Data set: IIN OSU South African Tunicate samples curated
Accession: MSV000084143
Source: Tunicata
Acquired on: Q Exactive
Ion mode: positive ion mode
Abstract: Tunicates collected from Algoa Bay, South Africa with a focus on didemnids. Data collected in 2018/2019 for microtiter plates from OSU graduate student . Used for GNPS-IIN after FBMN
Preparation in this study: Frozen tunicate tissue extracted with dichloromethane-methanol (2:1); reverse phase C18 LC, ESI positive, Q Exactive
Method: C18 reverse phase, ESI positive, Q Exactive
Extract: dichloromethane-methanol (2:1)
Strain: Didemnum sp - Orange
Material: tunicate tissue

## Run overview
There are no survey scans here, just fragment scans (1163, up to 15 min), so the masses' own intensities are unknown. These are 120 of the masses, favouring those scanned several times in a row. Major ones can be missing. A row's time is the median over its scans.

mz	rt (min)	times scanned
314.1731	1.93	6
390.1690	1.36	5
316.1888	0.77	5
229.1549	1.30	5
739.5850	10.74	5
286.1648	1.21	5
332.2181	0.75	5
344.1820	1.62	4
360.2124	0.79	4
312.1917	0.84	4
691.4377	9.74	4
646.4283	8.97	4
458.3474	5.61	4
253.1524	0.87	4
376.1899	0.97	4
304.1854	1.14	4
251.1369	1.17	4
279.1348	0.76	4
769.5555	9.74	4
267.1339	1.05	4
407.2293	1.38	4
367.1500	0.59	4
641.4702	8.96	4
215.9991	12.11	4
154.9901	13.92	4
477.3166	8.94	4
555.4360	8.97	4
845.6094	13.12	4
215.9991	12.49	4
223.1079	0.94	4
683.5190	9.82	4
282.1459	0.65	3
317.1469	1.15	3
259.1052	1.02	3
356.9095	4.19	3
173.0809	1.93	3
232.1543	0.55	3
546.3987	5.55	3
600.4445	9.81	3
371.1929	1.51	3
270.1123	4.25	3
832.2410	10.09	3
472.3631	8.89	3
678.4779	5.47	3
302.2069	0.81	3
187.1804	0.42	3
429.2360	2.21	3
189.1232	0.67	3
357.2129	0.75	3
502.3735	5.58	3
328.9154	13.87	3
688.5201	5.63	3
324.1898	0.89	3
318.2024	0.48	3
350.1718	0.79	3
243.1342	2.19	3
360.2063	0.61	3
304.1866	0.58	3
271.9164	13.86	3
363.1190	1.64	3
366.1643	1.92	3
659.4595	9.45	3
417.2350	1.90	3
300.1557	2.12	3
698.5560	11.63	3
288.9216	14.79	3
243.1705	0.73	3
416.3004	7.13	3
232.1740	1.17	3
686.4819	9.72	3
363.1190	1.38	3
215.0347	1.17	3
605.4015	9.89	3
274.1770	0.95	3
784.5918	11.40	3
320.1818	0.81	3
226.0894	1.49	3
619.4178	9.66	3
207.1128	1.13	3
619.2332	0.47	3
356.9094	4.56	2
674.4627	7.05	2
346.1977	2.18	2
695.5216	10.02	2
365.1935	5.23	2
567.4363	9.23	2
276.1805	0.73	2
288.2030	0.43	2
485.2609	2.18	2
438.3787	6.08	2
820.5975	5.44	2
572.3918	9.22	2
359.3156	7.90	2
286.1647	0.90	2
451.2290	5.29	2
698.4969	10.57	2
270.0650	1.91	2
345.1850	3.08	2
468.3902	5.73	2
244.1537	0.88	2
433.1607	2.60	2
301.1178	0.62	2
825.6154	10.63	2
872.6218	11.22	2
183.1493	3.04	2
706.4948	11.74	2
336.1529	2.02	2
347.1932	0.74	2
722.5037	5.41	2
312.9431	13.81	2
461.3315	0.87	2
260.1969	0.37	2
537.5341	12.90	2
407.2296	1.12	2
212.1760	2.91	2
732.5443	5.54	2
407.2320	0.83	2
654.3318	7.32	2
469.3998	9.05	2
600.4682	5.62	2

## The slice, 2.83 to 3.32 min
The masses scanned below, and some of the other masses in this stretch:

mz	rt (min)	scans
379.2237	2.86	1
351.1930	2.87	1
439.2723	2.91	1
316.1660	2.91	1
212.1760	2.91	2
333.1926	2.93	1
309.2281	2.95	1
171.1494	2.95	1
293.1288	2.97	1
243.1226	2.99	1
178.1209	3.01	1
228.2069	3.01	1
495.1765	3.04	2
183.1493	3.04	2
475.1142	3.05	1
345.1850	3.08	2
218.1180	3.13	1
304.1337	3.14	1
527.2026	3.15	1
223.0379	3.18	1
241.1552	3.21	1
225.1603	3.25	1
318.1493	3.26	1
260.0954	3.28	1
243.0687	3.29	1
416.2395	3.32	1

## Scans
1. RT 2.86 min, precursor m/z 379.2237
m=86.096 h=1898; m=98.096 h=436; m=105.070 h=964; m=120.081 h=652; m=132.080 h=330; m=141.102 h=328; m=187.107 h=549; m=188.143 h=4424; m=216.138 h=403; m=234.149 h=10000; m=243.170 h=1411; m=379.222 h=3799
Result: C20H31N2O5+; most likely C20H30N2O5 as [M+H]+. No structure assigned. Confidence 0.96. Likely class: Carboxylic acids and derivatives.
Possible structures for C20H30N2O5 [M+H]+ (probability):
  CC(C)CC(NC(Cc1ccccc1)C(=O)O)C(=O)NC(C(=O)O)C(C)C (in silico) (0.18)
  CC(C)CC(NC(Cc1ccccc1)C(=O)NC(C(=O)O)C(C)C)C(=O)O (in silico) (0.03)
  CCC(C)C(NC(Cc1ccccc1)C(=O)O)C(=O)NC(C(=O)O)C(C)C (in silico) (0.03)
  other (0.76)
Peak assignments:
  379.222 = C20H31N2O5+ (precursor)
  243.170 = C12H23N2O3+
  234.149 = C14H20NO2+
  216.138 = C14H18NO+
  188.143 = C13H18N+
  187.107 = C8H15N2O3+
  120.081 = C8H10N+
  105.070 = C8H9+
  98.096 = C6H12N+
  86.096 = C5H12N+

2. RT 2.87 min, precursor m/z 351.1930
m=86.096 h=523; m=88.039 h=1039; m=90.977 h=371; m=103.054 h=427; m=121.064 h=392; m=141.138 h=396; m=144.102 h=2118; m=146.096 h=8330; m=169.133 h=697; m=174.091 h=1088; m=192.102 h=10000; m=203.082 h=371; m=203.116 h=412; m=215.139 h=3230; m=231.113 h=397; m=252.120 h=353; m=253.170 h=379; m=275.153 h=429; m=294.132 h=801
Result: Low-mass fragments fit 146.096 C10H12N+, 88.039 C3H6NO2+, 86.096 C5H12N+. Candidate ion formulas, none certain: C18H27N2O5+ 0.10. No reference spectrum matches.

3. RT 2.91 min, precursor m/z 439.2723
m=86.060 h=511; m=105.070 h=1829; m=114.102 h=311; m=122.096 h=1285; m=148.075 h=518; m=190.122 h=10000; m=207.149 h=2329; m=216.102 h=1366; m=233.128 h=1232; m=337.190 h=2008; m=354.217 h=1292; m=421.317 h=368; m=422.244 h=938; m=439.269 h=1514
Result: C25H35N4O3+; most likely C25H34N4O3 as [M+H]+. No structure assigned. Confidence 0.98.
Possible structures for C25H34N4O3 [M+H]+ (probability):
  NCCCC(=O)NC(Cc1ccccc1)C(=O)NCCCC(=O)NCCc1ccccc1 (in silico) (0.12)
  other (0.88)
Peak assignments:
  439.269 = C25H35N4O3+ (precursor)
  422.244 = C25H32N3O3+ loss of NH3
  354.217 = C21H28N3O2+ loss of C4H7NO
  337.190 = C21H25N2O2+
  233.128 = C13H17N2O2+
  216.102 = C13H14NO2+
  207.149 = C12H19N2O+
  190.122 = C12H16NO+
  148.075 = C9H10NO+
  122.096 = C8H12N+
  105.070 = C8H9+
  86.060 = C4H8NO+

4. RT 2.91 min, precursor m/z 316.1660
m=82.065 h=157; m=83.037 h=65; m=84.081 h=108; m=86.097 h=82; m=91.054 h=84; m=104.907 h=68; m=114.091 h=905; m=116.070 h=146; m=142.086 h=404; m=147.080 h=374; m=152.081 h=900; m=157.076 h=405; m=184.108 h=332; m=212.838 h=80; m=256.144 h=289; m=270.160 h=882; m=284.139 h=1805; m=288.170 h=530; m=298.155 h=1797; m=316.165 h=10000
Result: C17H22N3O3+; most likely C17H21N3O3 as [M+H]+. No structure assigned. Confidence 0.94.
Peak assignments:
  316.165 = C17H22N3O3+ (precursor)
  298.155 = C17H20N3O2+ loss of H2O
  288.170 = C16H22N3O2+ loss of CO
  284.139 = C16H18N3O2+ loss of CH4O
  270.160 = C16H20N3O+ loss of CH2O2
  256.144 = C15H18N3O+ loss of C2H4O2
  184.108 = C8H14N3O2+
  157.076 = C10H9N2+
  152.081 = C7H10N3O+
  147.080 = C10H11O+
  142.086 = C7H12NO2+
  116.070 = C5H10NO2+
  114.091 = C6H12NO+
  91.054 = C7H7+
  86.097 = C5H12N+
  84.081 = C5H10N+
  82.065 = C5H8N+

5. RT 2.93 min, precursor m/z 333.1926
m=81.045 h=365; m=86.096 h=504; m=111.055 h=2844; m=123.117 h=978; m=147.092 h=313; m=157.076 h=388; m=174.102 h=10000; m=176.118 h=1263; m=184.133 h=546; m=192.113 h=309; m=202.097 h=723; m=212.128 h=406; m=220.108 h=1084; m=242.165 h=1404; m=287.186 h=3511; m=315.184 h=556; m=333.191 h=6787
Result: Tentative composition C17H25N4O3+. Another ion of the same compound would help confirm this. Confidence 0.87.
Peak assignments:
  333.191 = C17H25N4O3+ (precursor)
  287.186 = C16H23N4O+ loss of CH2O2
  242.165 = C15H20N3+ loss of C2H5NO3
  220.108 = C11H14N3O2+
  212.128 = C11H18NO3+
  202.097 = C11H12N3O+
  184.133 = C10H18NO2+
  176.118 = C10H14N3+
  174.102 = C10H12N3+
  123.117 = C9H15+
  111.055 = C5H7N2O+
  86.096 = C5H12N+

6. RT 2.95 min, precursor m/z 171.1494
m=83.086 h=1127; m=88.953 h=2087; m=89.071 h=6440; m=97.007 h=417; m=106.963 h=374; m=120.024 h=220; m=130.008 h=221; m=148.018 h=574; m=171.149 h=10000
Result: Tentative composition C9H19N2O+. This spectrum alone may not be enough to confirm it. Confidence 0.58.
Peak assignments:
  171.149 = C9H19N2O+ (precursor)
  89.071 = C3H9N2O+ loss of C6H10
  83.086 = C6H11+ loss of C3H8N2O

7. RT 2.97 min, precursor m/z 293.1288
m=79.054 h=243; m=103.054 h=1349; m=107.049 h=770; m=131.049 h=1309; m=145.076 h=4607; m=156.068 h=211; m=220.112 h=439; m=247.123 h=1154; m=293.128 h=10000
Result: C18H17N2O2+; most likely C18H16N2O2 as [M+H]+. No structure assigned. Confidence 0.96. Likely class: Phenylpropanoic acids.
Possible structures for C18H16N2O2 [M+H]+ (probability):
  O=C(O)C(Cc1ccccc1)n1cnc(-c2ccccc2)c1 (in silico) (0.18)
  2-(1H-indol-3-ylmethylideneamino)-3-phenylpropanoic acid, O=C(O)C(Cc1ccccc1)N=Cc1c[nH]c2ccccc12 (0.10)
  other (0.72)
Peak assignments:
  293.128 = C18H17N2O2+ (precursor)
  247.123 = C17H15N2+ loss of CH2O2
  220.112 = C16H14N+ loss of C2H3NO2
  145.076 = C9H9N2+
  131.049 = C9H7O+
  107.049 = C7H7O+
  103.054 = C8H7+
  79.054 = C6H7+

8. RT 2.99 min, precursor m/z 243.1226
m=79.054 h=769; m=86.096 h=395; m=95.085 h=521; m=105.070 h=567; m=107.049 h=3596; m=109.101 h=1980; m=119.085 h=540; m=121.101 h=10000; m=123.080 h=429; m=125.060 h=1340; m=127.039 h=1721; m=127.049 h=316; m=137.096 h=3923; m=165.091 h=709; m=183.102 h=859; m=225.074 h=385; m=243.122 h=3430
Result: C12H19O5+; most likely C12H18O5 as [M+H]+. No structure assigned. Confidence 0.71.
Possible structures for C12H18O5 [M+H]+ (probability):
  COC(=O)CC(C(=O)O)C1C2CCC1COC2 (0.10)
  COC(=O)C1C(=O)OC(C)(C)C1CCC(C)=O (0.09)
  COC(=O)C1(O)C(=O)OC2CCCCCCC21 (0.05)
  other (0.76)
Peak assignments:
  243.122 = C12H19O5+ (precursor)
  183.102 = C10H15O3+ loss of C2H4O2
  165.091 = C10H13O2+ loss of C2H6O3
  137.096 = C9H13O+
  127.039 = C6H7O3+
  125.060 = C7H9O2+
  123.080 = C8H11O+
  121.101 = C9H13+
  119.085 = C9H11+
  109.101 = C8H13+
  107.049 = C7H7O+
  105.070 = C8H9+
  95.085 = C7H11+
  79.054 = C6H7+

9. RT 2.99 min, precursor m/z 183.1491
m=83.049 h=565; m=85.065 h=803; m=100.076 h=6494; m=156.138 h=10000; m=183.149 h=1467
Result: C10H19N2O+; most likely C10H18N2O as [M+H]+. No structure assigned. Confidence 0.98.
Peak assignments:
  183.149 = C10H19N2O+ (precursor)
  156.138 = C9H18NO+ loss of HCN
  100.076 = C5H10NO+ loss of C5H9N
  85.065 = C5H9O+ loss of C5H10N2
  83.049 = C5H7O+

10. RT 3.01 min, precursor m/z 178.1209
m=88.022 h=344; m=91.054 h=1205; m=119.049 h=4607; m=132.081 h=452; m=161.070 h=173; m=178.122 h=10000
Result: The ion is C11H16NO+. Confidence 0.92.
Peak assignments:
  178.122 = C11H16NO+ (precursor)
  132.081 = C9H10N+ loss of C2H6O
  119.049 = C8H7O+ loss of C3H9N
  91.054 = C7H7+ loss of C4H9NO

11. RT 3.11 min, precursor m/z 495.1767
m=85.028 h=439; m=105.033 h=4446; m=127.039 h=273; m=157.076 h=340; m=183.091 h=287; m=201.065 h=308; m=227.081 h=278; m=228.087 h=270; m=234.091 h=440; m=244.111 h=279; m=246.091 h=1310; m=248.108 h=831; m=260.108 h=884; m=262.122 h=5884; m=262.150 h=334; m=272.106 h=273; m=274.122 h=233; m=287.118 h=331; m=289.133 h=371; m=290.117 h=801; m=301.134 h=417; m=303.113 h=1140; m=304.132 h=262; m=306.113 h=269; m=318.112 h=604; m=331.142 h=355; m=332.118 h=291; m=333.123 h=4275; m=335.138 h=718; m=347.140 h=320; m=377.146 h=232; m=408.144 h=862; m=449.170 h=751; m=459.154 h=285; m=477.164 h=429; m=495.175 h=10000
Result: C26H27N2O8+; most likely C26H26N2O8 as [M+H]+. No structure assigned. Confidence 0.77.
Peak assignments:
  495.175 = C26H27N2O8+ (precursor)
  477.164 = C26H25N2O7+ loss of H2O
  459.154 = C26H23N2O6+ loss of 2 H2O
  449.170 = C25H25N2O6+ loss of CH2O2
  408.144 = C23H22NO6+ loss of C3H5NO2
  347.140 = C21H19N2O3+
  335.138 = C20H19N2O3+
  333.123 = C20H17N2O3+
  331.142 = C21H19N2O2+
  318.112 = C20H16NO3+
  306.113 = C19H16NO3+
  304.132 = C20H18NO2+
  303.113 = C19H15N2O2+
  301.134 = C20H17N2O+
  290.117 = C19H16NO2+
  289.133 = C19H17N2O+
  287.118 = C19H15N2O+
  272.106 = C19H14NO+
  262.122 = C18H16NO+
  260.108 = C18H14NO+
  248.108 = C17H14NO+
  246.091 = C17H12NO+
  244.111 = C18H14N+
  234.091 = C16H12NO+
  228.087 = C10H14NO5+
  227.081 = C13H11N2O2+
  201.065 = C11H9N2O2+
  183.091 = C12H11N2+
  157.076 = C10H9N2+
  127.039 = C6H7O3+
  105.033 = C7H5O+
  85.028 = C4H5O2+

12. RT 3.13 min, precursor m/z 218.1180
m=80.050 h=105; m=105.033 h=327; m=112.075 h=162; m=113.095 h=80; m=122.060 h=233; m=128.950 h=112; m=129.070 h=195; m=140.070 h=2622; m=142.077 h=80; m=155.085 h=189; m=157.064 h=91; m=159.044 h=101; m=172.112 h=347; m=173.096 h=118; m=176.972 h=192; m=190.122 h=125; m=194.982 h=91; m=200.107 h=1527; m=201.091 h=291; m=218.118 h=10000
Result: C13H16NO2+; most likely C13H15NO2 as [M+H]+. No structure assigned. Confidence 0.97.
Possible structures for C13H15NO2 [M+H]+ (probability):
  3-benzoylazepan-2-one, O=C1NCCCCC1C(=O)c1ccccc1 (0.35)
  3-phenacylpiperidin-2-one, O=C(CC1CCCNC1=O)c1ccccc1 (in silico) (0.04)
  other (0.61)
Peak assignments:
  218.118 = C13H16NO2+ (precursor)
  201.091 = C13H13O2+ loss of NH3
  200.107 = C13H14NO+ loss of H2O
  190.122 = C12H16NO+ loss of CO
  173.096 = C12H13O+ loss of CH3NO
  172.112 = C12H14N+ loss of CH2O2
  155.085 = C12H11+ loss of CH5NO2
  140.070 = C7H10NO2+ loss of C6H6
  129.070 = C10H9+ loss of C3H7NO2
  122.060 = C7H8NO+ loss of C6H8O
  112.075 = C6H10NO+
  105.033 = C7H5O+
  80.050 = C5H6N+

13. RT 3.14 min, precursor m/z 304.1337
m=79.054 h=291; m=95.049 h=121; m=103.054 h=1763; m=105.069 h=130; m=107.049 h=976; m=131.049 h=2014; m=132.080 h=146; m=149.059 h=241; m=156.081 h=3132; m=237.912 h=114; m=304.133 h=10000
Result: Candidate ion formulas, none certain: C20H18NO2+ 0.87. The first would be C20H17NO2 as [M+H]+. Assuming C20H18NO2+: peaks explained: 156.081 C11H10N+, 149.059 C9H9O2+, 132.080 C9H10N+, 131.049 C9H7O+, 107.049 C7H7O+, 105.069 C8H9+, 103.054 C8H7+, 79.054 C6H7+. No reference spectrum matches.

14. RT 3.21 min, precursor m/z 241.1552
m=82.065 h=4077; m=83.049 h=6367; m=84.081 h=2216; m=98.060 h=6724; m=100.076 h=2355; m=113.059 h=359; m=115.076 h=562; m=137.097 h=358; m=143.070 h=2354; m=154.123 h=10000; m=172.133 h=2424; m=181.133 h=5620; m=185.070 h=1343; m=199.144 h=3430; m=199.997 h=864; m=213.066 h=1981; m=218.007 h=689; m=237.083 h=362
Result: Tentative composition C12H21N2O3+. Confidence 0.51.
Peak assignments:
  199.144 = C10H19N2O2+ loss of C2H2O
  181.133 = C10H17N2O+ loss of C2H4O2
  172.133 = C9H18NO2+ loss of C3H3NO
  154.123 = C9H16NO+ loss of C3H5NO2
  143.070 = C7H11O3+ loss of C5H10N2
  115.076 = C6H11O2+
  100.076 = C5H10NO+
  98.060 = C5H8NO+
  84.081 = C5H10N+
  83.049 = C5H7O+
  82.065 = C5H8N+

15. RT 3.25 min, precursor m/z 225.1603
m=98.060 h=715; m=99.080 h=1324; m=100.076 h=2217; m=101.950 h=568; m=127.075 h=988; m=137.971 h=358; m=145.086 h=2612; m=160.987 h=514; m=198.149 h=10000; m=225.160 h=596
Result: Mass differences fit HCN to 198.149. Candidate ion formulas, none certain: C12H21N2O2+ 0.42. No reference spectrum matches.

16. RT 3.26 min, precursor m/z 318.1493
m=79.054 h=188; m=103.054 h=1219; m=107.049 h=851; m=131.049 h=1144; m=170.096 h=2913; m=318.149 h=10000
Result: C21H20NO2+; most likely C21H20NO2 as [M]+. No structure assigned. Confidence 0.86. Likely class: Phenylpropanoic acids.
Possible structures for C21H20NO2 [M]+ (probability):
  O=C(O)C(Cc1ccccc1)[n+]1ccc(Cc2ccccc2)cc1 (in silico) (0.15)
  O=C(O)C(Cc1ccccc1)[n+]1cccc(Cc2ccccc2)c1 (in silico) (0.05)
  other (0.80)
Peak assignments:
  318.149 = C21H20NO2+ (precursor)
  170.096 = C12H12N+
  131.049 = C9H7O+
  107.049 = C7H7O+
  103.054 = C8H7+
  79.054 = C6H7+

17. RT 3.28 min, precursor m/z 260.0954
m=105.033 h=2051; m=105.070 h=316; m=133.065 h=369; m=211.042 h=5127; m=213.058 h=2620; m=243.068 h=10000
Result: Tentative composition C11H18NO4S+. Confidence 0.70.
Peak assignments:
  243.068 = C11H15O4S+ loss of NH3
  213.058 = C10H13O3S+ loss of CH5NO
  211.042 = C10H11O3S+
  105.033 = C7H5O+

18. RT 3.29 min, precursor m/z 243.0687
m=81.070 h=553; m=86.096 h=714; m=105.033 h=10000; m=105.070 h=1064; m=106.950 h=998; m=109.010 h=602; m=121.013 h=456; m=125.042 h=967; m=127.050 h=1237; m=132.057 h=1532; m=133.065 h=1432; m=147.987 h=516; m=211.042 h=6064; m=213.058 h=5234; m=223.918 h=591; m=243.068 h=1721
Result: Tentative composition C11H15O4S+. Another ion of the same compound would help confirm this. Confidence 0.69.
Peak assignments:
  243.068 = C11H15O4S+ (precursor)
  213.058 = C10H13O3S+ loss of CH2O
  211.042 = C10H11O3S+ loss of CH4O
  133.065 = C9H9O+
  132.057 = C9H8O+•
  125.042 = C7H9S+
  109.010 = C6H5S+
  105.070 = C8H9+
  105.033 = C7H5O+
  81.070 = C6H9+

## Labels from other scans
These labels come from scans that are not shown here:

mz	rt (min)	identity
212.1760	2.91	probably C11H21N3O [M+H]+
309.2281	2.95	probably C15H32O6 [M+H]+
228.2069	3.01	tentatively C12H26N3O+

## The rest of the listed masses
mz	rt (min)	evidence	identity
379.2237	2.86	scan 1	probably C20H30N2O5 [M+H]+
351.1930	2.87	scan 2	unassigned
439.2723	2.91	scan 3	probably C25H34N4O3 [M+H]+
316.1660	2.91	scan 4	probably C17H21N3O3 [M+H]+
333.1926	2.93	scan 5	tentatively C17H25N4O3+
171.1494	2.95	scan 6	tentatively C9H19N2O+
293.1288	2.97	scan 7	probably C18H16N2O2 [M+H]+
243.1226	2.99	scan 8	probably C12H18O5 [M+H]+
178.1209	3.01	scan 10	C11H16NO+
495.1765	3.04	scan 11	probably C26H26N2O8 [M+H]+
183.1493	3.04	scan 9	probably C10H18N2O [M+H]+
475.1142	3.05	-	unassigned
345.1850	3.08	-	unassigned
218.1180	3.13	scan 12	probably C13H15NO2 [M+H]+
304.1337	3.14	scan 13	unassigned
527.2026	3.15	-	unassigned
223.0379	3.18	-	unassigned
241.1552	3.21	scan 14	tentatively C12H21N2O3+
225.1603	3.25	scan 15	unassigned
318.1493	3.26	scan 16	probably C21H20NO2 [M]+
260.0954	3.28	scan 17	tentatively C11H18NO4S+
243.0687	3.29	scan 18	tentatively C11H15O4S+
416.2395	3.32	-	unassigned